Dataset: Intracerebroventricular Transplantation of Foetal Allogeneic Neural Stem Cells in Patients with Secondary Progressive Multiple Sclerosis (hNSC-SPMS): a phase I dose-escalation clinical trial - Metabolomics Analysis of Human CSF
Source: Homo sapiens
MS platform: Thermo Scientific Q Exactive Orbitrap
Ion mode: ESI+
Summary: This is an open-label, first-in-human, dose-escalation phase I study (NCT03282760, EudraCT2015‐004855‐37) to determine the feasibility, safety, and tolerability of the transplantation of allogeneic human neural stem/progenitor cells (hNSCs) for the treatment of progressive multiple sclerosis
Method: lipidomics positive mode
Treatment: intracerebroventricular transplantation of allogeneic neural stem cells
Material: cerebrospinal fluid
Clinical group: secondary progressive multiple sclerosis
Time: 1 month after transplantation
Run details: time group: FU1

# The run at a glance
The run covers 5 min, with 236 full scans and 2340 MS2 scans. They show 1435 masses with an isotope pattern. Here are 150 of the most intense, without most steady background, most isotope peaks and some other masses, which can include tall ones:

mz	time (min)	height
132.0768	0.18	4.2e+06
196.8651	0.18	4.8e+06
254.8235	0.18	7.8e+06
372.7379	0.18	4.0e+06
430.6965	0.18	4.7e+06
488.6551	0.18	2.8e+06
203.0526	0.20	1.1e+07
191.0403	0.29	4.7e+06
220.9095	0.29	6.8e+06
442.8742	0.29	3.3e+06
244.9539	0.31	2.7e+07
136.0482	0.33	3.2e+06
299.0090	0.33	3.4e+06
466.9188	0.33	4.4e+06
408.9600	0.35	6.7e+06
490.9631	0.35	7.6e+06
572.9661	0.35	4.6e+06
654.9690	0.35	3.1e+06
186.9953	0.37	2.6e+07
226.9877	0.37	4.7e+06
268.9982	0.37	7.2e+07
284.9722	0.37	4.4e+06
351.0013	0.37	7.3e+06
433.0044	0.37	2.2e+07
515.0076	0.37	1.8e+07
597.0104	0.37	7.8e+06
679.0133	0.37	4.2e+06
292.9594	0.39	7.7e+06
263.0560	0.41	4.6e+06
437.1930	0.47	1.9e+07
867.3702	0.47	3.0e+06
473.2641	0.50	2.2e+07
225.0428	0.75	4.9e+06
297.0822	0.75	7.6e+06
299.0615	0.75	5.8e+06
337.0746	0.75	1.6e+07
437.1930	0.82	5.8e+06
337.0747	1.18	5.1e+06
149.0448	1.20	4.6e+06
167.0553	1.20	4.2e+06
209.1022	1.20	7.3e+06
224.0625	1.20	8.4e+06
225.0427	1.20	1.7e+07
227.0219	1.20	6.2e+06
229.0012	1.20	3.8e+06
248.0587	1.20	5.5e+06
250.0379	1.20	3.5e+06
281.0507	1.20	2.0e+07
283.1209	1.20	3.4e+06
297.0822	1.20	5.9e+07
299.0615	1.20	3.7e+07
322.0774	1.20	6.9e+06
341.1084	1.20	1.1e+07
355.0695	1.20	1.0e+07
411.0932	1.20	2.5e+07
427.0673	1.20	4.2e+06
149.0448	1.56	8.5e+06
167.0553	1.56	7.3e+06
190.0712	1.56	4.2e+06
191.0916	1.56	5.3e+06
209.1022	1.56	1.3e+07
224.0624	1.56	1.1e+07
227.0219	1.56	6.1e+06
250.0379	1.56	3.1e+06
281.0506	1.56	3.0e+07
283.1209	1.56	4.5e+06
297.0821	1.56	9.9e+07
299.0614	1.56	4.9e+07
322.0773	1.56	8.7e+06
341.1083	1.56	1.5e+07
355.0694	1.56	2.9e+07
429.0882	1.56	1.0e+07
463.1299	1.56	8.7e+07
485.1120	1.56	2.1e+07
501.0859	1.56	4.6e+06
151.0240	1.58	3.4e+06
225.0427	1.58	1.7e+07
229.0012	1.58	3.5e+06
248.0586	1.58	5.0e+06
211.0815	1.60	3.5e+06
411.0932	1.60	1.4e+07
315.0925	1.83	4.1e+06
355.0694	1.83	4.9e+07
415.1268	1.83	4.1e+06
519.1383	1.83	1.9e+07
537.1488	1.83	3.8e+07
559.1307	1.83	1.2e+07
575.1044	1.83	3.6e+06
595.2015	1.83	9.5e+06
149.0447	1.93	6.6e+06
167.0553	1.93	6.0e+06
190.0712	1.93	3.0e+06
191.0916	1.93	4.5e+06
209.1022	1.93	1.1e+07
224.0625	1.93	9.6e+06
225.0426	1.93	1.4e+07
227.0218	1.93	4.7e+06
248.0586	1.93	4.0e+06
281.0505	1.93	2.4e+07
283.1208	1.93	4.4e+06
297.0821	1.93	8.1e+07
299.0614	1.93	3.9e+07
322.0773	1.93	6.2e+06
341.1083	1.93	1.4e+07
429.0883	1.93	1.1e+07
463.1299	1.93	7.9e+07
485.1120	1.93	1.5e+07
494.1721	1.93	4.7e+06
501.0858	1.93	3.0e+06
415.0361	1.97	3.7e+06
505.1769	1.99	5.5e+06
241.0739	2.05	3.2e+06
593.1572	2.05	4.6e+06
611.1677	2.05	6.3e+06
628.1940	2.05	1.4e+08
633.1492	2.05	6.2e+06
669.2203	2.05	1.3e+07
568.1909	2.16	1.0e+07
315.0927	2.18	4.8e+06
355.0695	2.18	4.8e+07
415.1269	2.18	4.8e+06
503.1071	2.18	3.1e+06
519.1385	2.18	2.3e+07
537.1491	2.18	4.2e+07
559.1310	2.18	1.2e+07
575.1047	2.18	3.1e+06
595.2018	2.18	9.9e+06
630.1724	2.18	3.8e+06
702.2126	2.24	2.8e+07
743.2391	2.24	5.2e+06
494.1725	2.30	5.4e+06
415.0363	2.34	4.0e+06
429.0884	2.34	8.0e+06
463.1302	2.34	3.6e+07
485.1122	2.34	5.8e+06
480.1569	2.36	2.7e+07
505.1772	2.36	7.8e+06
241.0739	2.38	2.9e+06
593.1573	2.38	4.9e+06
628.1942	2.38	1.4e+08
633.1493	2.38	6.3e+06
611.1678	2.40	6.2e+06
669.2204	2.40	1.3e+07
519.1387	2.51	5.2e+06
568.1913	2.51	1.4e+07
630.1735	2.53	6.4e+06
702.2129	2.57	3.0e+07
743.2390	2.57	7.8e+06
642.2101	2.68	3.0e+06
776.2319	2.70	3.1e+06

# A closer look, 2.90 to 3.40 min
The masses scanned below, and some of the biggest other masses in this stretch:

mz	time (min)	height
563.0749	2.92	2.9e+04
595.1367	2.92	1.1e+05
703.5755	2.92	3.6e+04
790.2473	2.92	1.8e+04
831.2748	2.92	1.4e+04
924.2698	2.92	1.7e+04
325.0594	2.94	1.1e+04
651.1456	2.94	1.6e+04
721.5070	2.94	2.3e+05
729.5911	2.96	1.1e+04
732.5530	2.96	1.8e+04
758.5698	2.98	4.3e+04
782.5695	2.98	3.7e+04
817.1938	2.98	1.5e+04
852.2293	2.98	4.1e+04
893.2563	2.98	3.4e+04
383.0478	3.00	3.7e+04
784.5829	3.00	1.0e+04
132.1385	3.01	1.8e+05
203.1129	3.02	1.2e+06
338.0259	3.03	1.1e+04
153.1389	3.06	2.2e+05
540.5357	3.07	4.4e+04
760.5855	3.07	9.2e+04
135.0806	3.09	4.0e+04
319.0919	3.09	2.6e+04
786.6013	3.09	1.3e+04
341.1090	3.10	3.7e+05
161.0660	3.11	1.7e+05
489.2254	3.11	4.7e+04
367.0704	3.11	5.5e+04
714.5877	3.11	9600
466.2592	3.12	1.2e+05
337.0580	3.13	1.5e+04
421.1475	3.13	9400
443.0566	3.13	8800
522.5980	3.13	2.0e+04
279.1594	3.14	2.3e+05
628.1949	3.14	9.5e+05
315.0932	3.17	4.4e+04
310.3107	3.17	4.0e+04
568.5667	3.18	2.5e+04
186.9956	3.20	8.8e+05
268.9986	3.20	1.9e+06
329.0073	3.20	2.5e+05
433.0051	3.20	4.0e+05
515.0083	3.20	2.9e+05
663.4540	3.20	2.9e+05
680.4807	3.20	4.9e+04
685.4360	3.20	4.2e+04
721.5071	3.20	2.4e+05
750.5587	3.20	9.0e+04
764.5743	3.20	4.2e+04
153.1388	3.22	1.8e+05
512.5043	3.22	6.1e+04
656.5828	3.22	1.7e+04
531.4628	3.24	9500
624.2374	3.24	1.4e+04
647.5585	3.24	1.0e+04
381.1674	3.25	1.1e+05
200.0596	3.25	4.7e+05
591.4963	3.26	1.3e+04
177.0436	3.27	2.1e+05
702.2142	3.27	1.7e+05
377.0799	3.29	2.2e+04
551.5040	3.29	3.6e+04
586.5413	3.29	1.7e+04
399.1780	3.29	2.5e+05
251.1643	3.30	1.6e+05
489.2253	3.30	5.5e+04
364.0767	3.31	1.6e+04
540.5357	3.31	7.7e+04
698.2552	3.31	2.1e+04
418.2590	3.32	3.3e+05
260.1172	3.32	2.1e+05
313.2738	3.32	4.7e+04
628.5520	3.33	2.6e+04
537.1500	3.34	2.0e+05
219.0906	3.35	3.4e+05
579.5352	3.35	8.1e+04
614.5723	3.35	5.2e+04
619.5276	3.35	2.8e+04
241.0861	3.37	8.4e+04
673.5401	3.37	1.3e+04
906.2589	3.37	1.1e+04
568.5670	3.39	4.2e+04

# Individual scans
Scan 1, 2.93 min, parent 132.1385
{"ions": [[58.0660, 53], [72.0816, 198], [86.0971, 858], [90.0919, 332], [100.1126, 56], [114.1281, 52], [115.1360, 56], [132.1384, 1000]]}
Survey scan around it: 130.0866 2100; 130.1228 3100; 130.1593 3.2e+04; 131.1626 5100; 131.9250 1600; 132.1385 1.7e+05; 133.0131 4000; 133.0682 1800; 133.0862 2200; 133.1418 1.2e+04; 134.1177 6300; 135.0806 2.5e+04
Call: Ion formula C7H18NO+; adduct and structure open. Estimated probability 1.00.
Assigned peaks: 58.0660: C3H8N+ loss of C4H10O; 72.0816: C4H10N+ loss of C3H8O; 86.0971: C5H12N+ loss of C2H6O; 90.0919: C4H12NO+ loss of C3H6; 100.1126: C6H14N+ loss of CH4O; 114.1281: C7H16N+ loss of H2O; 132.1384: C7H18NO+ (precursor)

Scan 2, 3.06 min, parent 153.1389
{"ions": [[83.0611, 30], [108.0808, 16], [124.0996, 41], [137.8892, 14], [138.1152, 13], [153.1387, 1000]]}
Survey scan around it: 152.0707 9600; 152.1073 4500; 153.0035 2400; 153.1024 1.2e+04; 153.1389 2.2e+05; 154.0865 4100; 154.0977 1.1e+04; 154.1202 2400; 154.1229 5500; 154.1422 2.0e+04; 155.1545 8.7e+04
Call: Ion formula C9H17N2+; adduct and structure open. Estimated probability 1.00.
Assigned peaks: 83.0611: C4H7N2+ loss of C5H10; 108.0808: C7H10N+ loss of C2H7N; 153.1387: C9H17N2+ (precursor)

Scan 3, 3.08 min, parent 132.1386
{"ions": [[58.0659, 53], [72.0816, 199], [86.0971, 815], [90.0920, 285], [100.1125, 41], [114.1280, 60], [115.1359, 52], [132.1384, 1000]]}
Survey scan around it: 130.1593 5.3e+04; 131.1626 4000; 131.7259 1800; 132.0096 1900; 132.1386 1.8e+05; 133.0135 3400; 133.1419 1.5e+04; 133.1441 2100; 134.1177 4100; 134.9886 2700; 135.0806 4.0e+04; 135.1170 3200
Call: Ion formula C7H18NO+; adduct and structure open. Estimated probability 1.00. Likely class: Organonitrogen compounds.
Assigned peaks: 58.0659: C3H8N+ loss of C4H10O; 72.0816: C4H10N+ loss of C3H8O; 86.0971: C5H12N+ loss of C2H6O; 90.0920: C4H12NO+ loss of C3H6; 100.1125: C6H14N+ loss of CH4O; 114.1280: C7H16N+ loss of H2O; 132.1384: C7H18NO+ (precursor)

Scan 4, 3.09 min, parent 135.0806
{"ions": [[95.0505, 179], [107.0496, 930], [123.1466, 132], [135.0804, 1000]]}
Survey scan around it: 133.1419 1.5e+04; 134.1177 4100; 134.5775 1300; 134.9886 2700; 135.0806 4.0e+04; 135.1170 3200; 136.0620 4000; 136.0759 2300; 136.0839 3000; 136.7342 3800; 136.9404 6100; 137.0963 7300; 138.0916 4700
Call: Ion formula C9H11O+; adduct and structure open. Estimated probability 1.00.
Assigned peaks: 95.0505: C6H7O+ loss of C3H4; 107.0496: C7H7O+ loss of C2H4; 135.0804: C9H11O+ (precursor)
Structure candidates for C9H10O [M+H]+, most likely first: anol, CC=Cc1ccc(O)cc1: 0.03; 3-methyl-2-oxabicyclo[3.3.1]nona-1(8),5(9),6-triene, CC1Cc2cccc(c2)O1: 0.03; Chromane, c1ccc2c(c1)CCCO2: 0.03; 2-ethoxybicyclo[4.1.0]hepta-1(6),2,4-triene, CCOc1cccc2c1C2: 0.03; something else: 0.88

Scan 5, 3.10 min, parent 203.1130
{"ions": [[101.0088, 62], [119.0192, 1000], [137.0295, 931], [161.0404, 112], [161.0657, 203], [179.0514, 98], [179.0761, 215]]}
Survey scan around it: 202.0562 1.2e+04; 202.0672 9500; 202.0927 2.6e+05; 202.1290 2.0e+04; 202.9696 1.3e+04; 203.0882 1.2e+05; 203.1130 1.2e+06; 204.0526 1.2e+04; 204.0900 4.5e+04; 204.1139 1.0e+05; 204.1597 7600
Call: Reads as magnesium adduct ion (MgC8H19O4+). Estimated probability 0.80.

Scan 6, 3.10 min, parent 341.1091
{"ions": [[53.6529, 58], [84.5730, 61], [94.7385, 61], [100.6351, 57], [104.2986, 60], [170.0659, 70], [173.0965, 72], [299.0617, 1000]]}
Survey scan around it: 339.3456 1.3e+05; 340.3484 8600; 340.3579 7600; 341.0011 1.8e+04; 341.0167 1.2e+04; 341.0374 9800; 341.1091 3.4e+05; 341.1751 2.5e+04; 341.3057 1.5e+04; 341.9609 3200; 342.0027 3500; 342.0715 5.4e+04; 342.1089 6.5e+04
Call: Likely siloxane background ion. This scan alone may not settle the call. Estimated probability 0.93.

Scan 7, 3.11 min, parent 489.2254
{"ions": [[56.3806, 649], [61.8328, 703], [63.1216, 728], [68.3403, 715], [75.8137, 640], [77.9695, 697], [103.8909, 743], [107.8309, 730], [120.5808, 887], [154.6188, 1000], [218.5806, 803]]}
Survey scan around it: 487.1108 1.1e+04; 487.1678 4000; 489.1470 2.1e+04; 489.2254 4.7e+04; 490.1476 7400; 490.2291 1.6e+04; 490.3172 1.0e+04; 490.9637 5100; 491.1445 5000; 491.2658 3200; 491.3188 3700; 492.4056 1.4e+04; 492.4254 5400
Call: Ion formula C28H34NaO6+; adduct and structure open. This ion alone may not settle the call. Much of the strong signal is not assigned to this ion.

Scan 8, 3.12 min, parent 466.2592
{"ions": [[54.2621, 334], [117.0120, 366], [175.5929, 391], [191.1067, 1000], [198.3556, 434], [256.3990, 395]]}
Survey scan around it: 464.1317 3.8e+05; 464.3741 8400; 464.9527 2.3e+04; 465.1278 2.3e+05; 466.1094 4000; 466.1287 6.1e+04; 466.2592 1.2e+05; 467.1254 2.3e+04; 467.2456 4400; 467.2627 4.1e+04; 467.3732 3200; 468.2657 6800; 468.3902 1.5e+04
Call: Ion formula C28H36NO5+; adduct and structure open. This scan alone may not settle the call. Much of the strong signal is not assigned to this ion.

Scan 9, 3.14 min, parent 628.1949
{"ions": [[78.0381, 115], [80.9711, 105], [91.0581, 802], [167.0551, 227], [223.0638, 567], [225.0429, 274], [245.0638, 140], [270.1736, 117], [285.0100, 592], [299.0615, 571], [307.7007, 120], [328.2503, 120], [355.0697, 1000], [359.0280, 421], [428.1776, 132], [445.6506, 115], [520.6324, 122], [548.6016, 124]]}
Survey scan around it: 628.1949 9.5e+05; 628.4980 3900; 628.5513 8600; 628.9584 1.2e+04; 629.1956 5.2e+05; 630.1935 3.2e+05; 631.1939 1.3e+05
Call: Likely siloxane background ion. Estimated probability 0.95.

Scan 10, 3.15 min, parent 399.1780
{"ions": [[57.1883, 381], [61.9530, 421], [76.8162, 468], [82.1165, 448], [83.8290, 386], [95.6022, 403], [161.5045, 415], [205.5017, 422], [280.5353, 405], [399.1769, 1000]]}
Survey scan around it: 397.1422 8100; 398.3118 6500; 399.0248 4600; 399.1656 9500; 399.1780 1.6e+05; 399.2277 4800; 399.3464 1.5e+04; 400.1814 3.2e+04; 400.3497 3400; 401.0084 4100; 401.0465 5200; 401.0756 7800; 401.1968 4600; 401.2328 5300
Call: Ion formula C21H28NaO6+; adduct and structure open. This ion alone may not settle the call. Much of the strong signal is not assigned to this ion.

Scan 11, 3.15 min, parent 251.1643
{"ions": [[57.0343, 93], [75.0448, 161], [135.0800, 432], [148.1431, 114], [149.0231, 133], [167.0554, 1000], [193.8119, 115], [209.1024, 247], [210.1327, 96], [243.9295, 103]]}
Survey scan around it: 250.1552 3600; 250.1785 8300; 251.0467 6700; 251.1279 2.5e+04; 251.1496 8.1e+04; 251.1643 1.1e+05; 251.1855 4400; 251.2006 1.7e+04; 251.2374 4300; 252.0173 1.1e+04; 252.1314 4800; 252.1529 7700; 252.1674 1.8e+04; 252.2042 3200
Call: Best ion formula, uncertain: C15H23O3+. The call may need more than this one scan. Much of the strong signal is not assigned to this ion. The spectrum may be mixed.

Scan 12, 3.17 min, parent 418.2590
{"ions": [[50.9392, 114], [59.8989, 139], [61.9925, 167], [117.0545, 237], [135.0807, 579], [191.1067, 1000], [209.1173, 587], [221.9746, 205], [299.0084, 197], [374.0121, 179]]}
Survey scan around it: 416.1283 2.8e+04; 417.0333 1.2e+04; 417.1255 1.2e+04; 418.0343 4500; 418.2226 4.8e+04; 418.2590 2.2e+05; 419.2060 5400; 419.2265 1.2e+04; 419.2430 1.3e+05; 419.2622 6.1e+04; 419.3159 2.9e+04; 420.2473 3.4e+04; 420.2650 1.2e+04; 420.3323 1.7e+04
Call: Ion C24H36NO5+, likely [M+NH4]+ of C24H32O5; structure open. Estimated probability 0.95. Likely class: Benzene and substituted derivatives.
Assigned peaks: 117.0545: C5H9O3+; 135.0807: C9H11O+; 191.1067: C12H15O2+; 209.1173: C12H17O3+
Structure candidates for C24H32O5 [M+NH4]+, most likely first: CCCOCC(O)COc1ccc(C(C)(C)c2ccc(OCC3CO3)cc2)cc1: 0.27; CC(C)OCC(O)COc1ccc(C(C)(C)c2ccc(OCC3CO3)cc2)cc1 (in silico): 0.16; something else: 0.57

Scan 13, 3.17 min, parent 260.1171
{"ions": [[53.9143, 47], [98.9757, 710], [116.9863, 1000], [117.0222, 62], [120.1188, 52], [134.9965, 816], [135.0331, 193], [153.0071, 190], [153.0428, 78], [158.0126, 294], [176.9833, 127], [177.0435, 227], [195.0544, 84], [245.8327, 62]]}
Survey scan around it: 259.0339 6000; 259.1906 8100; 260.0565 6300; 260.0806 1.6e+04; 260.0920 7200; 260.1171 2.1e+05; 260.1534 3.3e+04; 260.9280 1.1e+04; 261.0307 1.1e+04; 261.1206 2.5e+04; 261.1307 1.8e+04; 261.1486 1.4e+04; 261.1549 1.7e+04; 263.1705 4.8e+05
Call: Reads as calcium adduct ion (CaC10H22NO4+). Estimated probability 0.93.

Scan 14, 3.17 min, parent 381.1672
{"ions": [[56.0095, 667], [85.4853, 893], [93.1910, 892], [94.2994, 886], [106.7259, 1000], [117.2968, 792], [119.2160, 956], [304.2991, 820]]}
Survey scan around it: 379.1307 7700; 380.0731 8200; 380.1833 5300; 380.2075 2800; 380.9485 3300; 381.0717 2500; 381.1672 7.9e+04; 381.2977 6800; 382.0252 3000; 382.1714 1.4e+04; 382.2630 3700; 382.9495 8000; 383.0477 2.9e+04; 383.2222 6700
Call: Ion formula C21H26NaO5+; adduct and structure open. This ion alone may not settle the call. Much of the strong signal is not assigned to this ion.

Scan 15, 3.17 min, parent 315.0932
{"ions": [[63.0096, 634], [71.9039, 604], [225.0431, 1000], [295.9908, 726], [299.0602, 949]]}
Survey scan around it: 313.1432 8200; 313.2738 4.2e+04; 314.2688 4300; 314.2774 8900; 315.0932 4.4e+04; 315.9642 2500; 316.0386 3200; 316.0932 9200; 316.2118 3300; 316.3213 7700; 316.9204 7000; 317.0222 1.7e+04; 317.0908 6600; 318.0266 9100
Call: Likely siloxane background ion. This scan alone may not settle the call. Estimated probability 0.93.

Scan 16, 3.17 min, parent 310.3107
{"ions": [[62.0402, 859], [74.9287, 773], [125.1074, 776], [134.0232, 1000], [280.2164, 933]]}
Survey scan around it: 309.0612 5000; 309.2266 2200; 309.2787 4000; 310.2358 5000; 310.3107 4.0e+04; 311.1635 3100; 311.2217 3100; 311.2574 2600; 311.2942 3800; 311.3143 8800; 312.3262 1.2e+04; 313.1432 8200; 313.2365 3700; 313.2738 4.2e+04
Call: Best ion formula, uncertain: C20H40NO+. Much of the strong signal is not assigned to this ion.

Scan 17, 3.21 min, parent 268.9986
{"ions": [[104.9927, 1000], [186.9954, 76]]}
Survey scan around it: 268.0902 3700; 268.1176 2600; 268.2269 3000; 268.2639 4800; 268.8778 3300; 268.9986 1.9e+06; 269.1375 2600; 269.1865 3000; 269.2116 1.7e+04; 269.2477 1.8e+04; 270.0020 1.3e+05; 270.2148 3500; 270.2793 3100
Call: Reads as salt cluster ion (C6H9O6Na4+). This scan alone may not settle the call. Estimated probability 0.95.

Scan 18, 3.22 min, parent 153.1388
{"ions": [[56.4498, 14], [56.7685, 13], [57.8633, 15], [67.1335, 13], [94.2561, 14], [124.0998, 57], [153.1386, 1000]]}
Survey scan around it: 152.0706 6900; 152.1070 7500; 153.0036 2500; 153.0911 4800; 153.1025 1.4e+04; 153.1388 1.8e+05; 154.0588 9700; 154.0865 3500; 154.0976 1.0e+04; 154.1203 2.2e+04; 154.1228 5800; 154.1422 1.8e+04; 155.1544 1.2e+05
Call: Ion formula C9H17N2+; adduct and structure open. This scan alone may not settle the call.

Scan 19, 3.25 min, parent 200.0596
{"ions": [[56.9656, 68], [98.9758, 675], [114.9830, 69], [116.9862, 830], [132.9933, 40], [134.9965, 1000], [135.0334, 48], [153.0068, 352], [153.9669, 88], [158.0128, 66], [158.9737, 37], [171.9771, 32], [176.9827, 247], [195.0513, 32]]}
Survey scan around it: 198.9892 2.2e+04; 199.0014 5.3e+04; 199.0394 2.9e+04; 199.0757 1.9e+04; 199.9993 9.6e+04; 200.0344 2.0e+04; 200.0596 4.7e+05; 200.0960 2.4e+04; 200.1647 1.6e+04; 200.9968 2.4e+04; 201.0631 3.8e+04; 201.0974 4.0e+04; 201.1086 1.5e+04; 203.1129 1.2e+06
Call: Reads as calcium adduct ion (CaC8H13N2Na+). Estimated probability 0.68.

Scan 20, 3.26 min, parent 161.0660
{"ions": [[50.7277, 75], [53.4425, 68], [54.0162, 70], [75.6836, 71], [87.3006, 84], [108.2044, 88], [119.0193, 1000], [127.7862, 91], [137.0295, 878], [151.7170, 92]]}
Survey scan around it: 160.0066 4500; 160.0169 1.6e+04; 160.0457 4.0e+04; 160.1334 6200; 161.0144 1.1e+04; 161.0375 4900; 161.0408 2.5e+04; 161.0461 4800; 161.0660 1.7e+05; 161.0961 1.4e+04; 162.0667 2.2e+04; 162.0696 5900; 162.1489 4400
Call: Reads as magnesium adduct ion (MgC5H13O4+). This scan alone may not settle the call. Estimated probability 0.79.

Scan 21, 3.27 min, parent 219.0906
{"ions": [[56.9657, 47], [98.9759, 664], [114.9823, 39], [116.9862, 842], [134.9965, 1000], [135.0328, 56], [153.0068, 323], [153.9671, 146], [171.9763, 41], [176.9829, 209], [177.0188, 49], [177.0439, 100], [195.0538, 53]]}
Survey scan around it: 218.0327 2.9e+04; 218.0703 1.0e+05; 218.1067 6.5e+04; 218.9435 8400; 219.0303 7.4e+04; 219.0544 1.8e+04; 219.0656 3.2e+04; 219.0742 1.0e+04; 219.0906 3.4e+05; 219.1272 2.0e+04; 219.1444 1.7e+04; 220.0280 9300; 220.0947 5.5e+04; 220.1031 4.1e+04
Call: Reads as calcium adduct ion (CaC8H19O4+). Estimated probability 0.91.

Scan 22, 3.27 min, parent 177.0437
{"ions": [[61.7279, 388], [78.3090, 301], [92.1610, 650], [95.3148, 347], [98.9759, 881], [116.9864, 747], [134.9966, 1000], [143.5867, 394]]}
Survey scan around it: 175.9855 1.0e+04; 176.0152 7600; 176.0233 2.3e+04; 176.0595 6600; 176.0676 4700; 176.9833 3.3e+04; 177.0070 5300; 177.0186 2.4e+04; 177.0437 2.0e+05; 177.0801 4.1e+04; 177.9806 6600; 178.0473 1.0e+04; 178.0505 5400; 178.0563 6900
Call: Reads as calcium adduct ion (CaC5H13O4+). Estimated probability 0.96.

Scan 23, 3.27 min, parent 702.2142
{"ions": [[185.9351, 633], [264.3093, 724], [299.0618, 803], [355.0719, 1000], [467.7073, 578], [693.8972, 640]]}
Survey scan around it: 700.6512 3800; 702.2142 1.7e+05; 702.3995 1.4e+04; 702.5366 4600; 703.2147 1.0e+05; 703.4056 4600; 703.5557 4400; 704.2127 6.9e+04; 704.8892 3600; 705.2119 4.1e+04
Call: Likely siloxane background ion. This scan alone may not settle the call. Estimated probability 0.93.

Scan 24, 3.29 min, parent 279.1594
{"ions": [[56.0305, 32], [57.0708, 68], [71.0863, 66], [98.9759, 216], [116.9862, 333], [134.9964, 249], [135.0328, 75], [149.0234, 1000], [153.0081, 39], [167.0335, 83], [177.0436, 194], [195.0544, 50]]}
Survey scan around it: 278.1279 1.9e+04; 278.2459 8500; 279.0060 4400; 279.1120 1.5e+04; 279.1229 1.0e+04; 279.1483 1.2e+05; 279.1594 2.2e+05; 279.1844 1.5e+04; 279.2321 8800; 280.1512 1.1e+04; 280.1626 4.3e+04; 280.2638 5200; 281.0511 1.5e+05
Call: Tentatively MEHP, CCCCC(CC)COC(=O)c1ccccc1C(=O)O (C16H22O4, [M+H]+). Estimated probability 0.54. Likely class: Benzene and substituted derivatives.
Assigned peaks: 57.0708: C4H9+; 71.0863: C5H11+; 149.0234: C8H5O3+ loss of C8H18O; 167.0335: C8H7O4+ loss of C8H16
Structure candidates for C16H22O4 [M+H]+, most likely first: MEHP, CCCCC(CC)COC(=O)c1ccccc1C(=O)O: 0.54; Dibutyl phthalate, CCCCOC(=O)c1ccccc1C(=O)OCCCC: 0.08; Octyl hydrogen phthalate, CCCCCCCCOC(=O)c1ccccc1C(=O)O: 0.06; Diisobutyl phthalate, CC(C)COC(=O)c1ccccc1C(=O)OCC(C)C: 0.04; something else: 0.28

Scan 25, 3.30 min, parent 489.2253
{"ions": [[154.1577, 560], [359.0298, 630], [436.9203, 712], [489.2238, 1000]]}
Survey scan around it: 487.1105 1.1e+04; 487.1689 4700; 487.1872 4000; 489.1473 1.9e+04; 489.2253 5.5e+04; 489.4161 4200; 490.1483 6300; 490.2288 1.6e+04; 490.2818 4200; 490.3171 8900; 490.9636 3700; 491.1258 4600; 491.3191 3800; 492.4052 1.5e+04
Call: Ion formula C28H34NaO6+; adduct and structure open. This ion alone may not settle the call. Much of the strong signal is not assigned to this ion.

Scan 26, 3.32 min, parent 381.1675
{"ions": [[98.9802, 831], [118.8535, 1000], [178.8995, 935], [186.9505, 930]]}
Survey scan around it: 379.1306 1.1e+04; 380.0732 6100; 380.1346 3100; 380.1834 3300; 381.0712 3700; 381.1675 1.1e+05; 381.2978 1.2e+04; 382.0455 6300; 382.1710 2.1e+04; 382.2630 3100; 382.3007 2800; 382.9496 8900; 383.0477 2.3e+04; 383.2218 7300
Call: Ion formula C21H26NaO5+; adduct and structure open. This ion alone may not settle the call. Much of the strong signal is not assigned to this ion.

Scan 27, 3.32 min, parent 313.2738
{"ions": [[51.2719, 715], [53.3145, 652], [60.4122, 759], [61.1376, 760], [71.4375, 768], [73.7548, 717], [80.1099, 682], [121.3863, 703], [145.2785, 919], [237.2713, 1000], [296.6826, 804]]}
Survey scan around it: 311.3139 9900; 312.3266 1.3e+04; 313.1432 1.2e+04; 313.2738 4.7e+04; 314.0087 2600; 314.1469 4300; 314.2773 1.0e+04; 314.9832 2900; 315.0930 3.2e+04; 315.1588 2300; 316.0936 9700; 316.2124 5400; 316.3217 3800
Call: Best ion formula, uncertain: C19H37O3+. This scan alone may not settle the call. Much of the strong signal is not assigned to this ion.

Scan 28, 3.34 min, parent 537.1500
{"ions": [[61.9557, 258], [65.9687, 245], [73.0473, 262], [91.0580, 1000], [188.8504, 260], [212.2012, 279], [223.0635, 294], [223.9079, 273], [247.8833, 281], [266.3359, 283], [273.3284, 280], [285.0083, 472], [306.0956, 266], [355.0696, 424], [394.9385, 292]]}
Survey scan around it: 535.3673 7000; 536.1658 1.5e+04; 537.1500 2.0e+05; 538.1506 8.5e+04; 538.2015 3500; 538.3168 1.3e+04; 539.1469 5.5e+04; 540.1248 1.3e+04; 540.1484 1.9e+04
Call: Likely siloxane background ion. This scan alone may not settle the call. Estimated probability 0.93.

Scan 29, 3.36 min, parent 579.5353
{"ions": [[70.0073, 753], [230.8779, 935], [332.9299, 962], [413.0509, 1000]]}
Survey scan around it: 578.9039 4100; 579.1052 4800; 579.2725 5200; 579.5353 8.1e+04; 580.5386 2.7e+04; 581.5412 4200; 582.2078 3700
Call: Best ion formula, uncertain: C37H71O4+. This scan alone may not settle the call. Much of the strong signal is not assigned to this ion.

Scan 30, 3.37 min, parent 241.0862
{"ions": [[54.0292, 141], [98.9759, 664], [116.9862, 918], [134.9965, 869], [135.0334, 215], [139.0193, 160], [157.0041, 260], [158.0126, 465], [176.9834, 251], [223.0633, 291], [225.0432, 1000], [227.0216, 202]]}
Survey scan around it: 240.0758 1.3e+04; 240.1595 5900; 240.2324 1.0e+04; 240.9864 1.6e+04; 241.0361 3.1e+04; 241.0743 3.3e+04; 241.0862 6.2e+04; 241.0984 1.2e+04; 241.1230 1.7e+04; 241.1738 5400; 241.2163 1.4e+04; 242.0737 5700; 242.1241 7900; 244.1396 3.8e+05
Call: Reads as calcium adduct ion (CaC9H17N2O3+). Estimated probability 0.76. The spectrum may be mixed.

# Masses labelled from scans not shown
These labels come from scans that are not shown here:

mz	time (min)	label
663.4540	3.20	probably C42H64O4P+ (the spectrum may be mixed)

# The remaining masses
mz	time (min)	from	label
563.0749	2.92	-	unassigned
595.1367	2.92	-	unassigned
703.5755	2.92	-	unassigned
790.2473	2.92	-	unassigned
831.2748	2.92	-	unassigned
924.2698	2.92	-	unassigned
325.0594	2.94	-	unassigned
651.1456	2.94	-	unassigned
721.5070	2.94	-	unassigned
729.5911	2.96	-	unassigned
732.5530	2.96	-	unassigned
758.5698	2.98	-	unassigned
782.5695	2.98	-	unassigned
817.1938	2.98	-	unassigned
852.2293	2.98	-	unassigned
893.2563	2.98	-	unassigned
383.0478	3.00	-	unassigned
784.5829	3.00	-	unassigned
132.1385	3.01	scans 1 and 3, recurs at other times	C7H18NO+ (perhaps background, or a peak's tail)
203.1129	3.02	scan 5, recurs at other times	probably a magnesium adduct ion (perhaps background, or a peak's tail)
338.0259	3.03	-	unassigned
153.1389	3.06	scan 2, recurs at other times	C9H17N2+ (perhaps background, or a peak's tail)
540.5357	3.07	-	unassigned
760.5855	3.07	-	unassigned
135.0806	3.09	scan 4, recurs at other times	C9H11O+ (perhaps background, or a peak's tail)
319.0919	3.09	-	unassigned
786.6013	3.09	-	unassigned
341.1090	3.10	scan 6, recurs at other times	probably a siloxane background ion (perhaps background, or a peak's tail)
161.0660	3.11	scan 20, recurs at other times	probably a magnesium adduct ion (perhaps background, or a peak's tail)
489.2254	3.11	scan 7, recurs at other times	probably C28H34NaO6+ (the spectrum may be mixed) (perhaps background, or a peak's tail)
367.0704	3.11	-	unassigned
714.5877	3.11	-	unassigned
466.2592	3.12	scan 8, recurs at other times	probably C28H36NO5+ (the spectrum may be mixed) (perhaps background, or a peak's tail)
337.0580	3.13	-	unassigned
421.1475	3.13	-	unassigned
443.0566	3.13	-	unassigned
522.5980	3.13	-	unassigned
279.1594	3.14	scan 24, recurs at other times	tentatively MEHP, C16H22O4 [M+H]+, usually a lab contaminant (perhaps background, or a peak's tail)
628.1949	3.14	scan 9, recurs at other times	probably a siloxane background ion (perhaps background, or a peak's tail)
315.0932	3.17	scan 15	probably a siloxane background ion
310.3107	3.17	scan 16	tentatively C20H40NO+ (the spectrum may be mixed)
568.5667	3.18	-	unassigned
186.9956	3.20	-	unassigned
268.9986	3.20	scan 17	probably a salt cluster ion
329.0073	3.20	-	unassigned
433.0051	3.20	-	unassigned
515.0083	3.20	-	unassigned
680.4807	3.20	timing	probably [M+NH4]+ of the molecule that gives 663.4540 (C42H63O4P)
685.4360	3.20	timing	probably [M+Na]+ of the molecule that gives 663.4540 (C42H63O4P)
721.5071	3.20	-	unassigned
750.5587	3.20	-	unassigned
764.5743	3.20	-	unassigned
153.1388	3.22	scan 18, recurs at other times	probably C9H17N2+ (perhaps background, or a peak's tail)
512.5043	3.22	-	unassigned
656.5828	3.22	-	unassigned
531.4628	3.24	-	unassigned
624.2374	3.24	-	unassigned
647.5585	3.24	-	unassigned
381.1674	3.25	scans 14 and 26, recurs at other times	probably C21H26NaO5+ (the spectrum may be mixed) (perhaps background, or a peak's tail)
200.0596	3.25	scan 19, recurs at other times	probably a calcium adduct ion (perhaps background, or a peak's tail)
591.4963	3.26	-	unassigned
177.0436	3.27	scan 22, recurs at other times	probably a calcium adduct ion (perhaps background, or a peak's tail)
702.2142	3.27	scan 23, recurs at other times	probably a siloxane background ion (perhaps background, or a peak's tail)
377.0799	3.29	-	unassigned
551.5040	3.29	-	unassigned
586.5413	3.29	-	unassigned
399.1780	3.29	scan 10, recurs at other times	probably C21H28NaO6+ (the spectrum may be mixed) (perhaps background, or a peak's tail)
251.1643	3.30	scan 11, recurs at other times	tentatively C15H23O3+ (the spectrum may be mixed) (perhaps background, or a peak's tail)
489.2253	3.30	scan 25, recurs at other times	probably C28H34NaO6+ (the spectrum may be mixed) (perhaps background, or a peak's tail)
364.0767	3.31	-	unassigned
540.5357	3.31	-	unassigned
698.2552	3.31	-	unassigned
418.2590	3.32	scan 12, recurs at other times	probably C24H32O5 [M+NH4]+ (perhaps background, or a peak's tail)
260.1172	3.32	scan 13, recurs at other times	probably a calcium adduct ion (perhaps background, or a peak's tail)
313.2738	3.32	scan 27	tentatively C19H37O3+ (the spectrum may be mixed)
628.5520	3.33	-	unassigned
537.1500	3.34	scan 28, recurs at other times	probably a siloxane background ion (perhaps background, or a peak's tail)
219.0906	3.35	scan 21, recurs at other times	probably a calcium adduct ion (perhaps background, or a peak's tail)
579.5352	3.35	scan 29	tentatively C37H71O4+ (the spectrum may be mixed)
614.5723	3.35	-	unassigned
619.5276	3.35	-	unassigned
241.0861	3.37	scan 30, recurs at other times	probably a calcium adduct ion (perhaps background, or a peak's tail)
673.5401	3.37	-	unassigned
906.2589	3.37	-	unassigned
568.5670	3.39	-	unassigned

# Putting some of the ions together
- At 3.20 min, 3 masses probably come from one molecule, C42H63O4P: 663.4540 [M+H]+, 685.4360 [M+Na]+ and 680.4807 [M+NH4]+.